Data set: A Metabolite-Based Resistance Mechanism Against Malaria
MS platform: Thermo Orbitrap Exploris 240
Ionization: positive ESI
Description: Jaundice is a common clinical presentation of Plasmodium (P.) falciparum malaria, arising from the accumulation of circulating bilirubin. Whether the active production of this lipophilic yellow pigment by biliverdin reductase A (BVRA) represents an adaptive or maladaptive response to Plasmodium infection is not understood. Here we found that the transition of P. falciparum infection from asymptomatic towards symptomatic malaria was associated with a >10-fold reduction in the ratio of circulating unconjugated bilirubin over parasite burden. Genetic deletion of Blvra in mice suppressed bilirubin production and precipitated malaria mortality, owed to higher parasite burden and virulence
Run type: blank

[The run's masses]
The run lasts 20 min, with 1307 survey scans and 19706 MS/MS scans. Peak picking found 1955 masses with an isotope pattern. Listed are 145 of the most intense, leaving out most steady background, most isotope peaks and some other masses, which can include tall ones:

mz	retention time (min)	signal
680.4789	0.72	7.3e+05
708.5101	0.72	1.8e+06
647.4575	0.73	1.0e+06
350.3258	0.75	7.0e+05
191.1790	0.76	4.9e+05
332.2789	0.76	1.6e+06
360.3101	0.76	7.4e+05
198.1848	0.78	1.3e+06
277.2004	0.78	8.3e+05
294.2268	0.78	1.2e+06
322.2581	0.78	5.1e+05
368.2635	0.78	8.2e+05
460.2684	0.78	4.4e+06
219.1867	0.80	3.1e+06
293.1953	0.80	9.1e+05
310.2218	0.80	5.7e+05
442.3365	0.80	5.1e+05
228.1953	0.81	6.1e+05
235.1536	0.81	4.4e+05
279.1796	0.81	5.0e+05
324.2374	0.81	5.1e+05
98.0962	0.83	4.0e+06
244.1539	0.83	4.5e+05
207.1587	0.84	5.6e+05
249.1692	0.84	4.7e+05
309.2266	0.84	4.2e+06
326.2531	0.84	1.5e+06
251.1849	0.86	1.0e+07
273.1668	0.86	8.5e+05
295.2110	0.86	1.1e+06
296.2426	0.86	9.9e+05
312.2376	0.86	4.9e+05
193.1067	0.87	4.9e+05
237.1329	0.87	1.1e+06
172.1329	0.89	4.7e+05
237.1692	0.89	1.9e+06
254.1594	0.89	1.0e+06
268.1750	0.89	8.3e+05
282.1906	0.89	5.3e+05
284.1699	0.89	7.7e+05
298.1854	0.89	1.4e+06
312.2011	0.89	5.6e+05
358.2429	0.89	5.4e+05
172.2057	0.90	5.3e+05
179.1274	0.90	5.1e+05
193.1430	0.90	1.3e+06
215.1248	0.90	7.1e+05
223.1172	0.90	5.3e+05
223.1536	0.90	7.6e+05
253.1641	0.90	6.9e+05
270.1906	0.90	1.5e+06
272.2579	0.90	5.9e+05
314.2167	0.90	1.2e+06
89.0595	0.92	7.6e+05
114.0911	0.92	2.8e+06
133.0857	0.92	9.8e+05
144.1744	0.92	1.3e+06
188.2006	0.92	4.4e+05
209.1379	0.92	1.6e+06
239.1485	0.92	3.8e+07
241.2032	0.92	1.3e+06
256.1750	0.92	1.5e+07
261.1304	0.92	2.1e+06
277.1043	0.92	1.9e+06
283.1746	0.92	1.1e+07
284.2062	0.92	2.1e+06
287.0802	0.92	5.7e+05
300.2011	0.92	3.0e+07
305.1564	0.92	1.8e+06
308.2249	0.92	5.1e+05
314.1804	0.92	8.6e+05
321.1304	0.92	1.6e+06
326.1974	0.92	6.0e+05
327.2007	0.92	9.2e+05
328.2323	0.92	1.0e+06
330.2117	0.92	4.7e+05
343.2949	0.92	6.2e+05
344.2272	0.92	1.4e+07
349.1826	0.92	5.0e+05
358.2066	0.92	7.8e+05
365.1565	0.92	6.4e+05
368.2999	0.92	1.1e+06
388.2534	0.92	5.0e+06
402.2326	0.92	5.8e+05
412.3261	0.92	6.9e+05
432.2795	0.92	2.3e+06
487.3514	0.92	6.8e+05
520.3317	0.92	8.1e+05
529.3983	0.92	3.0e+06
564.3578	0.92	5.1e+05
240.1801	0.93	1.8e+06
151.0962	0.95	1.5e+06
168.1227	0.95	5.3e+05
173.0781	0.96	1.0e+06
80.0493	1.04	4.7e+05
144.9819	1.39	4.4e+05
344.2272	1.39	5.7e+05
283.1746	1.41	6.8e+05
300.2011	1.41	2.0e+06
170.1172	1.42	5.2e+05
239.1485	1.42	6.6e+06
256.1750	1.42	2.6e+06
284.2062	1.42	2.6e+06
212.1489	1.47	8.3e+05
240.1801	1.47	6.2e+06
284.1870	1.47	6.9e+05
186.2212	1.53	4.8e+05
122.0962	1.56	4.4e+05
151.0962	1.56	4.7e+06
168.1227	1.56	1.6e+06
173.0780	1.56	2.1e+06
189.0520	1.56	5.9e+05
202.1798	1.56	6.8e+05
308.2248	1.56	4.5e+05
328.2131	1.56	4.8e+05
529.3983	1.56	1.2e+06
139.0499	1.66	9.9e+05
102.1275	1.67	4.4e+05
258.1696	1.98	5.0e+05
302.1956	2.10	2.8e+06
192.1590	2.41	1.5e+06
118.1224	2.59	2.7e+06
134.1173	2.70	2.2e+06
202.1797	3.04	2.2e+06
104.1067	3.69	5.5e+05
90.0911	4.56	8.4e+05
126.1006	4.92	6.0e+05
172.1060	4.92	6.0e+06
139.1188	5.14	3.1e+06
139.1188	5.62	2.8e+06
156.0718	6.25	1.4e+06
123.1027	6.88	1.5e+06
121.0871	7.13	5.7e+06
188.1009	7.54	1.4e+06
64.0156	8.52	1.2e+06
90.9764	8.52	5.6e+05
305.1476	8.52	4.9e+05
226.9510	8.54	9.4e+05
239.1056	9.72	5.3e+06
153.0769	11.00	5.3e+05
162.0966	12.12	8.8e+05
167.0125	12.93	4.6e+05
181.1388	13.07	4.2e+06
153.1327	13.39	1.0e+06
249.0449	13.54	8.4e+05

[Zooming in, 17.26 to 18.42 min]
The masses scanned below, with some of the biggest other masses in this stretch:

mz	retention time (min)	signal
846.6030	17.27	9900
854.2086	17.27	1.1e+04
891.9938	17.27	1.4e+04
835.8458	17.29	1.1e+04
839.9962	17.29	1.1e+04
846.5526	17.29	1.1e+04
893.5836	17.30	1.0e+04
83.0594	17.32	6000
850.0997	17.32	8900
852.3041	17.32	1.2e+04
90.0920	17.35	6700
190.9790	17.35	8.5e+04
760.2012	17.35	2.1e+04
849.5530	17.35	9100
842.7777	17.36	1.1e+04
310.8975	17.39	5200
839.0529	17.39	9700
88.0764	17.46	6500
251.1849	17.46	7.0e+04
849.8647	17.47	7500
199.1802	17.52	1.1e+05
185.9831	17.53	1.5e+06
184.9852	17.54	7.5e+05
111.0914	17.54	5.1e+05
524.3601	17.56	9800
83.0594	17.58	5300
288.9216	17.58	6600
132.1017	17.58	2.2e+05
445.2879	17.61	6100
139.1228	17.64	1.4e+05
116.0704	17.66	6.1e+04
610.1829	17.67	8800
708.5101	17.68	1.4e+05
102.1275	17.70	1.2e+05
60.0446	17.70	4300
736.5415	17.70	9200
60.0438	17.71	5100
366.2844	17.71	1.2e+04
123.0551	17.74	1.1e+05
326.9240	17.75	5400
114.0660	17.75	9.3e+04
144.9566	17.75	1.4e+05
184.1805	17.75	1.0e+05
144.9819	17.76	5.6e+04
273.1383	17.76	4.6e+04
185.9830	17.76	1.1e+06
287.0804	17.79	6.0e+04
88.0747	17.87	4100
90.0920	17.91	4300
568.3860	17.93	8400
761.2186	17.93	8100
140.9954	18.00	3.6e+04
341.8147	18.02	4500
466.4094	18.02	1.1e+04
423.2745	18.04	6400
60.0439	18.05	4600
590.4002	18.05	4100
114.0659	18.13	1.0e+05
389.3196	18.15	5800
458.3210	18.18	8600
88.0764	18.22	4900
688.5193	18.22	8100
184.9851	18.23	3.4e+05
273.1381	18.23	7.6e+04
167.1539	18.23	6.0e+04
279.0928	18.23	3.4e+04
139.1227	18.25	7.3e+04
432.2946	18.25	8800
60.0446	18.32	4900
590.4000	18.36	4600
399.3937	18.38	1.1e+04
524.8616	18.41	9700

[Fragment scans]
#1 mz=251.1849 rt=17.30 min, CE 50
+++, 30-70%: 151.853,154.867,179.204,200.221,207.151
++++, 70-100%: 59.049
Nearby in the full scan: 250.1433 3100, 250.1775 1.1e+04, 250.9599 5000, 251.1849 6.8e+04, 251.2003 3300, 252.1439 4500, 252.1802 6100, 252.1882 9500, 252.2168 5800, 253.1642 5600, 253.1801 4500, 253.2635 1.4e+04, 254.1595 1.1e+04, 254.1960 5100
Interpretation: Best ion formula, uncertain: C12H27O5+. This scan alone may not settle the call. Some main peaks are unassigned, so the spectrum may be mixed.

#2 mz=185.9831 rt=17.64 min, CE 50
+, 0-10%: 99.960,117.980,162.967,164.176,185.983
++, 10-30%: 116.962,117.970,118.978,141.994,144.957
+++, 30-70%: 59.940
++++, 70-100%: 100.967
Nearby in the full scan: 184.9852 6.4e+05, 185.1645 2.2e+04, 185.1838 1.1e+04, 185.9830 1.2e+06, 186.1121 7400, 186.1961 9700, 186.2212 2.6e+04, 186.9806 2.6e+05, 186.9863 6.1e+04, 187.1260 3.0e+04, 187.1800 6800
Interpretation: Likely inorganic or metal-containing ion.

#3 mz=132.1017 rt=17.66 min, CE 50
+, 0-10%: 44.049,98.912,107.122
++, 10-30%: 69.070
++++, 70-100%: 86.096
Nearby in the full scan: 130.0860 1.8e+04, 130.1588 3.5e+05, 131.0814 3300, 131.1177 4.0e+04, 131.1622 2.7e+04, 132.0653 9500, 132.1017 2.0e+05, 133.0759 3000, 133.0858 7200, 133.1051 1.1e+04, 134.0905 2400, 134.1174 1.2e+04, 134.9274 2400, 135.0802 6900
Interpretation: Ion C6H14NO2+, likely [M+H]+ of C6H13NO2; structure open. Class: Carboxylic acids and derivatives.
Candidates for C6H13NO2 [M+H]+, with the chance of each: Isoleucine, CCC(C)C(N)C(=O)O 0.26; Leucine, CC(C)CC(N)C(=O)O 0.05; none of these 0.69
Annotated peaks: 44.049 = C2H6N+ (C4H8O2 lost); 69.070 = C5H9+ (CH5NO2 lost); 86.096 = C5H12N+ (CH2O2 lost)

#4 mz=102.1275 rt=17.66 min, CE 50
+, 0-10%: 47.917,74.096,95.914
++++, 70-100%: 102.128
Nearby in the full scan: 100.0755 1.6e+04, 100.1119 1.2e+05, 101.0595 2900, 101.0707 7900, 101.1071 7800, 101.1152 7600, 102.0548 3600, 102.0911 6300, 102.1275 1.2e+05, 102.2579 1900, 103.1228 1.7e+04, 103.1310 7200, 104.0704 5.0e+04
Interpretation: Ion C6H16N+, likely [M+H]+ of C6H15N; structure open.

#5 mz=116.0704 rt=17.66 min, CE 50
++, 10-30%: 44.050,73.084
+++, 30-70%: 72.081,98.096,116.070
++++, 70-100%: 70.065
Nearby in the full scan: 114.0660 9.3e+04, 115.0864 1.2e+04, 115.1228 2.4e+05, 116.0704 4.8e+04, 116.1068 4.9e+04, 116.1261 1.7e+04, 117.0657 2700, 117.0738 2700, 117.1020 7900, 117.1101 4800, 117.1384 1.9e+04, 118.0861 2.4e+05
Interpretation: Ion C5H10NO2+, likely [M+H]+ of C5H9NO2; structure open. Class: Carboxylic acids and derivatives. The spectrum may be mixed.
Candidates for C5H9NO2 [M+H]+, with the chance of each: Proline, O=C(O)C1CCCN1 0.32; 3-amino-4-methyloxolan-2-one, CC1COC(=O)C1N 0.04; 3-amino-4,4-dimethyloxetan-2-one, CC1(C)OC(=O)C1N 0.03; none of these 0.61
Annotated peaks: 44.050 = C2H6N+ (C3H4O2 lost); 70.065 = C4H8N+ (CH2O2 lost); 72.081 = C4H10N+ (CO2 lost); 116.070 = C5H10NO2+ precursor

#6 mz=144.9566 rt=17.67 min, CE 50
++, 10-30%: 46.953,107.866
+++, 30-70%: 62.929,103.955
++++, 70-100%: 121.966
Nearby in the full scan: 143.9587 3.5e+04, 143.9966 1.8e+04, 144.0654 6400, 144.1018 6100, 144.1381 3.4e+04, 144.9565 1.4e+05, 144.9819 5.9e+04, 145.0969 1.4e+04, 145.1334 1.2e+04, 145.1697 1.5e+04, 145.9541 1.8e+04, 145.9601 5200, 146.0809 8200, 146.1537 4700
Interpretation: Likely inorganic or metal-containing ion. This scan alone may not settle the call.

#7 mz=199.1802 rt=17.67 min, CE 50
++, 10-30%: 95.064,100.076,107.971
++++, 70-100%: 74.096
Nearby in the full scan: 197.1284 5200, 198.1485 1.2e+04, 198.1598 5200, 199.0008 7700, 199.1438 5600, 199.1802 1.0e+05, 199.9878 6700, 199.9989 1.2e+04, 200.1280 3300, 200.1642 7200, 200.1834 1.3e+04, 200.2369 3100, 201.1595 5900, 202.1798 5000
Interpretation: Best ion formula, uncertain: C11H23N2O+. Class: Organic carbonic acids and derivatives.
Candidates for C11H22N2O [M+H]+, with the chance of each: 3-cyclohexyl-1,1-diethylurea, CCN(CC)C(=O)NC1CCCCC1 0.26; none of these 0.74
Annotated peaks: 74.096 = C4H12N+ (C7H11NO lost); 100.076 = C5H10NO+ (C6H13N lost)

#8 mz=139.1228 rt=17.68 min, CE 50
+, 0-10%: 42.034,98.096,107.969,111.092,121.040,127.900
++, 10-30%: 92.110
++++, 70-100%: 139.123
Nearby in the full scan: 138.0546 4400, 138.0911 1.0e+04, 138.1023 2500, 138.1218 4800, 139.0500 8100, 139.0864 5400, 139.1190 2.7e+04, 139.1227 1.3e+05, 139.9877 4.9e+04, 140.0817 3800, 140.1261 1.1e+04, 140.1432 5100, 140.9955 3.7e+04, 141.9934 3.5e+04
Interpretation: The ion is C8H15N2+.

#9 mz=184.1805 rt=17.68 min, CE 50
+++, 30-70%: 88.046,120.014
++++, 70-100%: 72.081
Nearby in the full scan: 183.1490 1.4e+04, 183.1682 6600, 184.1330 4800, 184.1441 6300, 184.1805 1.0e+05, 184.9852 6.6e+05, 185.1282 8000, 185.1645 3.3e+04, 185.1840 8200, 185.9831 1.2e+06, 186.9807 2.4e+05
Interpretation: The ion is C10H22N3+. This scan alone may not settle the call.

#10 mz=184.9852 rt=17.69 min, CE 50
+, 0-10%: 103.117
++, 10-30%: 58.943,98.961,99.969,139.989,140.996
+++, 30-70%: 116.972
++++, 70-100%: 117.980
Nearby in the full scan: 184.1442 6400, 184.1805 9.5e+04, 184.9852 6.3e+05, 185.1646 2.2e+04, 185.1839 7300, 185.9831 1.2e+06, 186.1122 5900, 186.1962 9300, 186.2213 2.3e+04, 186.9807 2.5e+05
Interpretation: Likely inorganic or metal-containing ion.

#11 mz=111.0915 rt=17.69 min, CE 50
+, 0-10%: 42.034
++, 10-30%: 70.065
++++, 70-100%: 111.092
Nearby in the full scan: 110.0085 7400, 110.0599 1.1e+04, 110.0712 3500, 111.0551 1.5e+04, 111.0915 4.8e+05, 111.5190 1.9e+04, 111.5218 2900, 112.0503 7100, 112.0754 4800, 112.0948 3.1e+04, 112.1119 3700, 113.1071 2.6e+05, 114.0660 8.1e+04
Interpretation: The ion is C6H11N2+. This scan alone may not settle the call.
Annotated peaks: 42.034 = C2H4N+ (C4H7N lost); 70.065 = C4H8N+ (C2H3N lost); 111.092 = C6H11N2+ precursor

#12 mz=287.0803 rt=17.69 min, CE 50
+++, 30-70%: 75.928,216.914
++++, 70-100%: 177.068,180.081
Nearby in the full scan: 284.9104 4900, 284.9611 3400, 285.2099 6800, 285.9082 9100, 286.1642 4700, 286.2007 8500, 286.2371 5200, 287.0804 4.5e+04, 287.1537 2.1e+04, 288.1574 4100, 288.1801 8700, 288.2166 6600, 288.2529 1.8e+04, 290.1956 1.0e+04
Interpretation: Best ion formula, uncertain: C9H21O6P2+. This scan alone may not settle the call. Some main peaks are unassigned, so the spectrum may be mixed.

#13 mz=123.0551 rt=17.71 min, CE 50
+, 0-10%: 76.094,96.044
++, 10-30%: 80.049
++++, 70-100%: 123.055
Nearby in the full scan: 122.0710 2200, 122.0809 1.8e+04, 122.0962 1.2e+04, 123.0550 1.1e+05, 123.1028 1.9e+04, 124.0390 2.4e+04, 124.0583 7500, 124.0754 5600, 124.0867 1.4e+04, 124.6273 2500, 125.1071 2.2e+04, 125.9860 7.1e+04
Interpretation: Ion C6H7N2O+, likely [M+H]+ of C6H6N2O; structure open.
Candidates for C6H6N2O [M+H]+, with the chance of each: Nicotinamide, NC(=O)c1cccnc1 0.32; Isonicotinamide, NC(=O)c1ccncc1 0.10; none of these 0.58
Annotated peaks: 80.049 = C5H6N+ (HNCO lost); 96.044 = C5H6NO+ (HCN lost); 123.055 = C6H7N2O+ precursor

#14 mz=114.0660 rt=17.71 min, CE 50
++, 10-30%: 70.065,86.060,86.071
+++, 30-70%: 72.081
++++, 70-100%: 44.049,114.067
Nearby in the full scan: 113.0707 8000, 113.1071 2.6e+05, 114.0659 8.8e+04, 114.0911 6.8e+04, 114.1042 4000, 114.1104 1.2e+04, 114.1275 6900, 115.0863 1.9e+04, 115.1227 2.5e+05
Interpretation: [M+H]+ of C4H7N3O, probably Creatinine, CN1CC(=O)NC1=N. Class: Carboxylic acids and derivatives. The spectrum may be mixed.
Candidates for C4H7N3O [M+H]+, with the chance of each: Creatinine, CN1CC(=O)NC1=N 0.87; none of these 0.13
Annotated peaks: 44.049 = C2H6N+ (C2H2N2O lost); 86.071 = C3H8N3+ (CO lost); 114.067 = C4H8N3O+ precursor

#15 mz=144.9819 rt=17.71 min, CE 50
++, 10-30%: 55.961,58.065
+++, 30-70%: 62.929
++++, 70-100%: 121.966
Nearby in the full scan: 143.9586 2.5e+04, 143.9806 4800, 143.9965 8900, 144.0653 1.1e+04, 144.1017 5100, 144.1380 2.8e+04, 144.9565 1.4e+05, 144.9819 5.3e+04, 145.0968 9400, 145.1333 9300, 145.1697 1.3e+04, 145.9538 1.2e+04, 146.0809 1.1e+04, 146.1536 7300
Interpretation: Likely inorganic or metal-containing ion. The spectrum may be mixed.

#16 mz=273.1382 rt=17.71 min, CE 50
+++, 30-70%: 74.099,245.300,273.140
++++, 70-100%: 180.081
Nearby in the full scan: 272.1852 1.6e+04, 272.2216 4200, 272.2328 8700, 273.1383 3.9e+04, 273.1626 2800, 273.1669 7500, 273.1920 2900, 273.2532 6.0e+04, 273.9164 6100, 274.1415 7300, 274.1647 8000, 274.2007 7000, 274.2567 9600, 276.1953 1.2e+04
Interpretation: Ion C19H17N2+, likely [M+H]+ of C19H16N2; structure open. This scan alone may not settle the call. The spectrum may be mixed.
Candidates for C19H16N2 [M+H]+, with the chance of each: 9-(2-pyridin-2-ylethyl)carbazole, c1ccc(CCn2c3ccccc3c3ccccc32)nc1 0.27; 9-(2-pyridin-4-ylethyl)carbazole, c1ccc2c(c1)c1ccccc1n2CCc1ccncc1 0.16; 3-(carbazol-9-ylmethyl)aniline, Nc1cccc(Cn2c3ccccc3c3ccccc32)c1 0.05; none of these 0.52
Annotated peaks: 180.081 = C13H10N+ (C6H7N lost); 273.140 = C19H17N2+ precursor

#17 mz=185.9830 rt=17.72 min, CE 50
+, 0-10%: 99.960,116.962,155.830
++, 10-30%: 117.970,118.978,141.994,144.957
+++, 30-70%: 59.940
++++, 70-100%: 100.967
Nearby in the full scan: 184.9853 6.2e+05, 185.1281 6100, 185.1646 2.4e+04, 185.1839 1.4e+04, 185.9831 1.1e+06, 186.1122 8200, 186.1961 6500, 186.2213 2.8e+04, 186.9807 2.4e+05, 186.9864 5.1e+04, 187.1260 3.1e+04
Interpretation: Likely inorganic or metal-containing ion.

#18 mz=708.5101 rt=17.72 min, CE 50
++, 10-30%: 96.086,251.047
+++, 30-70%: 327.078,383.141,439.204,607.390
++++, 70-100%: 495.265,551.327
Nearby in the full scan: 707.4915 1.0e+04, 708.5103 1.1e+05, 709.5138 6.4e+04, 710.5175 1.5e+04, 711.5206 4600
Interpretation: Ranked ion formulas (unconfirmed): C44H71NO4P+, score 0.30.

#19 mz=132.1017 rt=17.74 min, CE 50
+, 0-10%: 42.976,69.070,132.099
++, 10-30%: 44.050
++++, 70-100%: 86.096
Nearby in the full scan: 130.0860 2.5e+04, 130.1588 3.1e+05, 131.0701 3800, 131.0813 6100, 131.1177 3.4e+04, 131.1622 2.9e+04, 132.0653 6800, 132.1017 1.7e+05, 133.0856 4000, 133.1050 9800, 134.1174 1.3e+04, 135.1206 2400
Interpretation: Likely Leucine, CC(C)CC(N)C(=O)O or a close isomer (C6H13NO2, [M+H]+). Class: Carboxylic acids and derivatives.
Annotated peaks: 44.050 = C2H6N+ (C4H8O2 lost); 69.070 = C5H9+ (CH5NO2 lost); 86.096 = C5H12N+ (CH2O2 lost)

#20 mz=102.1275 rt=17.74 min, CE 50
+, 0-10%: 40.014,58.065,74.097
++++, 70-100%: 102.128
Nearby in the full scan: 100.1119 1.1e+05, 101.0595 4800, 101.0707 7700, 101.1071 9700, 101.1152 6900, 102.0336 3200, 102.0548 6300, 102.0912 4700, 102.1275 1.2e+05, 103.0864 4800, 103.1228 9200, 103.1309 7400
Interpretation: Ion C6H16N+, likely [M+H]+ of C6H15N; structure open. Class: Organonitrogen compounds.
Candidates for C6H15N [M+H]+, with the chance of each: Triethylamine, CCN(CC)CC 0.30; hexylamine, CCCCCCN 0.15; methanidyl(pentan-2-yl)azanium, [CH2-][NH2+]C(C)CCC 0.05; none of these 0.50
Annotated peaks: 58.065 = C3H8N+ (C3H8 lost); 74.097 = C4H12N+ (C2H4 lost); 102.128 = C6H16N+ precursor

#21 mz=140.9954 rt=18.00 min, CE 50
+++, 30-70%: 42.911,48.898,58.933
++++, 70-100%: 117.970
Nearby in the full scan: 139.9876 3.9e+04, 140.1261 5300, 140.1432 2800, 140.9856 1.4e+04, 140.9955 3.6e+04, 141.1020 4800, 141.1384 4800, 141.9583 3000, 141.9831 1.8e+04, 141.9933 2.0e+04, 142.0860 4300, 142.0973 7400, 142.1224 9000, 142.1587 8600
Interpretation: Likely inorganic or metal-containing ion.

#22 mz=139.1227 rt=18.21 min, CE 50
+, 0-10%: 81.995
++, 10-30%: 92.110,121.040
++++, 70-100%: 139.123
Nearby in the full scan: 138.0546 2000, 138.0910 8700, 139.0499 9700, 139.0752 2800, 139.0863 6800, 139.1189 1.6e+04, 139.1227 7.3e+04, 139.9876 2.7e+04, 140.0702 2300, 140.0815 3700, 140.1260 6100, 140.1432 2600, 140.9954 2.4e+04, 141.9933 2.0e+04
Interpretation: The ion is C8H15N2+. This scan alone may not settle the call.

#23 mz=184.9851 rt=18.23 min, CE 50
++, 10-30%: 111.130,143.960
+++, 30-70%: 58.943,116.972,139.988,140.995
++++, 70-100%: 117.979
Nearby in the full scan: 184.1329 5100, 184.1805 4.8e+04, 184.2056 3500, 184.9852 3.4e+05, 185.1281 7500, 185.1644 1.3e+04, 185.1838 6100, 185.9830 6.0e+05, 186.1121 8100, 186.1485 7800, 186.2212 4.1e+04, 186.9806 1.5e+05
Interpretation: Likely inorganic or metal-containing ion.

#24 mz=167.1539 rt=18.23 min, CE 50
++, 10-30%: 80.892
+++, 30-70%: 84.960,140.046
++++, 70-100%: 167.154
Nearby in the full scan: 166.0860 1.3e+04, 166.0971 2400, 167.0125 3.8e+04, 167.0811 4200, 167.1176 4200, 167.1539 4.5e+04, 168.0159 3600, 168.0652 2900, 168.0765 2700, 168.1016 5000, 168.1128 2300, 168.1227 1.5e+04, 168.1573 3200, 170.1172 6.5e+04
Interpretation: Best ion formula, uncertain: C10H19N2+. This scan alone may not settle the call. Some main peaks are unassigned, so the spectrum may be mixed. The spectrum may be mixed.

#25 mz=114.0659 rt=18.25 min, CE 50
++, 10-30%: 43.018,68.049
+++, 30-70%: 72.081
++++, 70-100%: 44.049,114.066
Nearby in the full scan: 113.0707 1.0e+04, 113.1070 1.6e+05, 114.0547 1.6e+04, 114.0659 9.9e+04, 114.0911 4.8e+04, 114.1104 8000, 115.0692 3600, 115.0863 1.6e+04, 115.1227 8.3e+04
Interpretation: Ion C4H8N3O+, likely [M+H]+ of C4H7N3O; structure open.
Candidates for C4H7N3O [M+H]+, with the chance of each: Creatinine, CN1CC(=O)NC1=N 0.26; none of these 0.74
Annotated peaks: 43.018 = C2H3O+ (C2H5N3 lost); 44.049 = C2H6N+ (C2H2N2O lost); 114.066 = C4H8N3O+ precursor

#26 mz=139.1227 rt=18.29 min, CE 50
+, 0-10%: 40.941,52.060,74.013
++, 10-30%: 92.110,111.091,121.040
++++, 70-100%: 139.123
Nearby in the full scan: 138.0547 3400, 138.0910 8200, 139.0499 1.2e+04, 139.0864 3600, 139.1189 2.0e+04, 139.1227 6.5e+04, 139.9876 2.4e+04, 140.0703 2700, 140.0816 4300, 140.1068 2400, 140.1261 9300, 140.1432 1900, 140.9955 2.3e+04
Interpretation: The ion is C8H15N2+. This scan alone may not settle the call.

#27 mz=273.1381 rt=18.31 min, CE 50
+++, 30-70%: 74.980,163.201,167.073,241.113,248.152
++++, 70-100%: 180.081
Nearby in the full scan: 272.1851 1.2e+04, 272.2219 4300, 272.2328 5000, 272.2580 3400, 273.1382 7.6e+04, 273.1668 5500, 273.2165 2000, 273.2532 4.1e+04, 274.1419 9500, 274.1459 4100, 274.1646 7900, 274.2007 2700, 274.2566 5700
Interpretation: Best ion formula, uncertain: C19H17N2+. This scan alone may not settle the call. Some main peaks are unassigned, so the spectrum may be mixed.

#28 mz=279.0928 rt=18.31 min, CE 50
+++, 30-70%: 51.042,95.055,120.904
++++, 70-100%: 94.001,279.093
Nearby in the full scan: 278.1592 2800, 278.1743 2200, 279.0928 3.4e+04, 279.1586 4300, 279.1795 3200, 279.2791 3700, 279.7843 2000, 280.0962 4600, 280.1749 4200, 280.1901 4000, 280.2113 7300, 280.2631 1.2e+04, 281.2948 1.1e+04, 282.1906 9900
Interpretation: Best ion formula, uncertain: C18H16OP+. This scan alone may not settle the call. Some main peaks are unassigned, so the spectrum may be mixed.

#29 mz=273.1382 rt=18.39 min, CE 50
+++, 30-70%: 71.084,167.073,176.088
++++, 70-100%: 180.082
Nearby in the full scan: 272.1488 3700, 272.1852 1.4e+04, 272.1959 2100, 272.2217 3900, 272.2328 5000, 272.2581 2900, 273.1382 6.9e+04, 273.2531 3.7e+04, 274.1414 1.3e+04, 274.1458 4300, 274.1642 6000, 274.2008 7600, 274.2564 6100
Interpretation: The ion is C19H17N2+. This scan alone may not settle the call.

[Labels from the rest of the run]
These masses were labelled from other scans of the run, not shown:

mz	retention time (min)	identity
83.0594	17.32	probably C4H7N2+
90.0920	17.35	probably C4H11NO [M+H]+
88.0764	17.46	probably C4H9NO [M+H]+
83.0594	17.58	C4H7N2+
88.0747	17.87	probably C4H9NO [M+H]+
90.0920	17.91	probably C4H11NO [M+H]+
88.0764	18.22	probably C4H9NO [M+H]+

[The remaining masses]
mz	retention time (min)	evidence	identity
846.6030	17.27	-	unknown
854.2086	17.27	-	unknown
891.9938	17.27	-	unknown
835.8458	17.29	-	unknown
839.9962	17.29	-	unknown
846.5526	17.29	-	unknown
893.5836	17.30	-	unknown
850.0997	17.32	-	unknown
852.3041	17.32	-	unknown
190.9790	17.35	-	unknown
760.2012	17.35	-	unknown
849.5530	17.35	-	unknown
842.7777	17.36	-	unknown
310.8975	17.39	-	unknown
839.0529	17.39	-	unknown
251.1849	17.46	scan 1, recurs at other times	tentatively C12H27O5+ (the spectrum may be mixed) (perhaps background, or a peak's tail)
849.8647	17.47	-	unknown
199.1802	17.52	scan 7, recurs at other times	tentatively C11H23N2O+ (perhaps background, or a peak's tail)
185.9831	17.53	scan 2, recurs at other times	probably an inorganic or metal-containing ion (perhaps background, or a peak's tail)
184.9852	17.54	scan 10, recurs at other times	probably an inorganic or metal-containing ion (perhaps background, or a peak's tail)
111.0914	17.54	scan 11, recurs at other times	probably C6H11N2+ (perhaps background, or a peak's tail)
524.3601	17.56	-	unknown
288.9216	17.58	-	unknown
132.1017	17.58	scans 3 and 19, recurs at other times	likely Leucine or an isomer, C6H13NO2 [M+H]+ (perhaps background, or a peak's tail)
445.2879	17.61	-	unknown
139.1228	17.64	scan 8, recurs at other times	probably C8H15N2+ (perhaps background, or a peak's tail)
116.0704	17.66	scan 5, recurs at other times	probably C5H9NO2 [M+H]+ (the spectrum may be mixed) (perhaps background, or a peak's tail)
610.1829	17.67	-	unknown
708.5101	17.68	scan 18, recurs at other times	unknown (perhaps background, or a peak's tail)
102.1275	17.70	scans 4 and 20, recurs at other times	probably C6H15N [M+H]+ (perhaps background, or a peak's tail)
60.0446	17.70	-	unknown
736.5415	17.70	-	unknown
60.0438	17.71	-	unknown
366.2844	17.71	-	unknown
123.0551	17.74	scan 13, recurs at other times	probably C6H6N2O [M+H]+ (perhaps background, or a peak's tail)
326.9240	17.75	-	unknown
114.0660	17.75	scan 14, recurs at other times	likely Creatinine, C4H7N3O [M+H]+ (the spectrum may be mixed) (perhaps background, or a peak's tail)
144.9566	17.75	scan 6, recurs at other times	probably an inorganic or metal-containing ion (perhaps background, or a peak's tail)
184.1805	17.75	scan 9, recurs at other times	probably C10H22N3+ (perhaps background, or a peak's tail)
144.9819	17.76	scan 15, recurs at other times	probably an inorganic or metal-containing ion (perhaps background, or a peak's tail)
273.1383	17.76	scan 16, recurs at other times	probably C19H16N2 [M+H]+ (the spectrum may be mixed) (perhaps background, or a peak's tail)
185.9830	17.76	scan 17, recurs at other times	probably an inorganic or metal-containing ion (perhaps background, or a peak's tail)
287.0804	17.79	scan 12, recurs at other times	tentatively C9H21O6P2+ (the spectrum may be mixed) (perhaps background, or a peak's tail)
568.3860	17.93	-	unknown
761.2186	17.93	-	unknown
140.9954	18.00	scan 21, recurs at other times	probably an inorganic or metal-containing ion (perhaps background, or a peak's tail)
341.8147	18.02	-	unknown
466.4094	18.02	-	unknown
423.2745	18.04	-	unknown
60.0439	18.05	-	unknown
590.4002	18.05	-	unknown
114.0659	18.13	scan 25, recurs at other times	probably C4H7N3O [M+H]+ (perhaps background, or a peak's tail)
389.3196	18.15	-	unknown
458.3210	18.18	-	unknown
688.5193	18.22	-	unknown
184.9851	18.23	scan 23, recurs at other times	probably an inorganic or metal-containing ion (perhaps background, or a peak's tail)
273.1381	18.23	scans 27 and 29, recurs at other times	tentatively C19H17N2+ (the spectrum may be mixed) (perhaps background, or a peak's tail)
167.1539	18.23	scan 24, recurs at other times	tentatively C10H19N2+ (the spectrum may be mixed) (perhaps background, or a peak's tail)
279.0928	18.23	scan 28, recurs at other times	tentatively C18H16OP+ (the spectrum may be mixed) (perhaps background, or a peak's tail)
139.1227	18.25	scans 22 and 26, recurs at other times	probably C8H15N2+ (perhaps background, or a peak's tail)
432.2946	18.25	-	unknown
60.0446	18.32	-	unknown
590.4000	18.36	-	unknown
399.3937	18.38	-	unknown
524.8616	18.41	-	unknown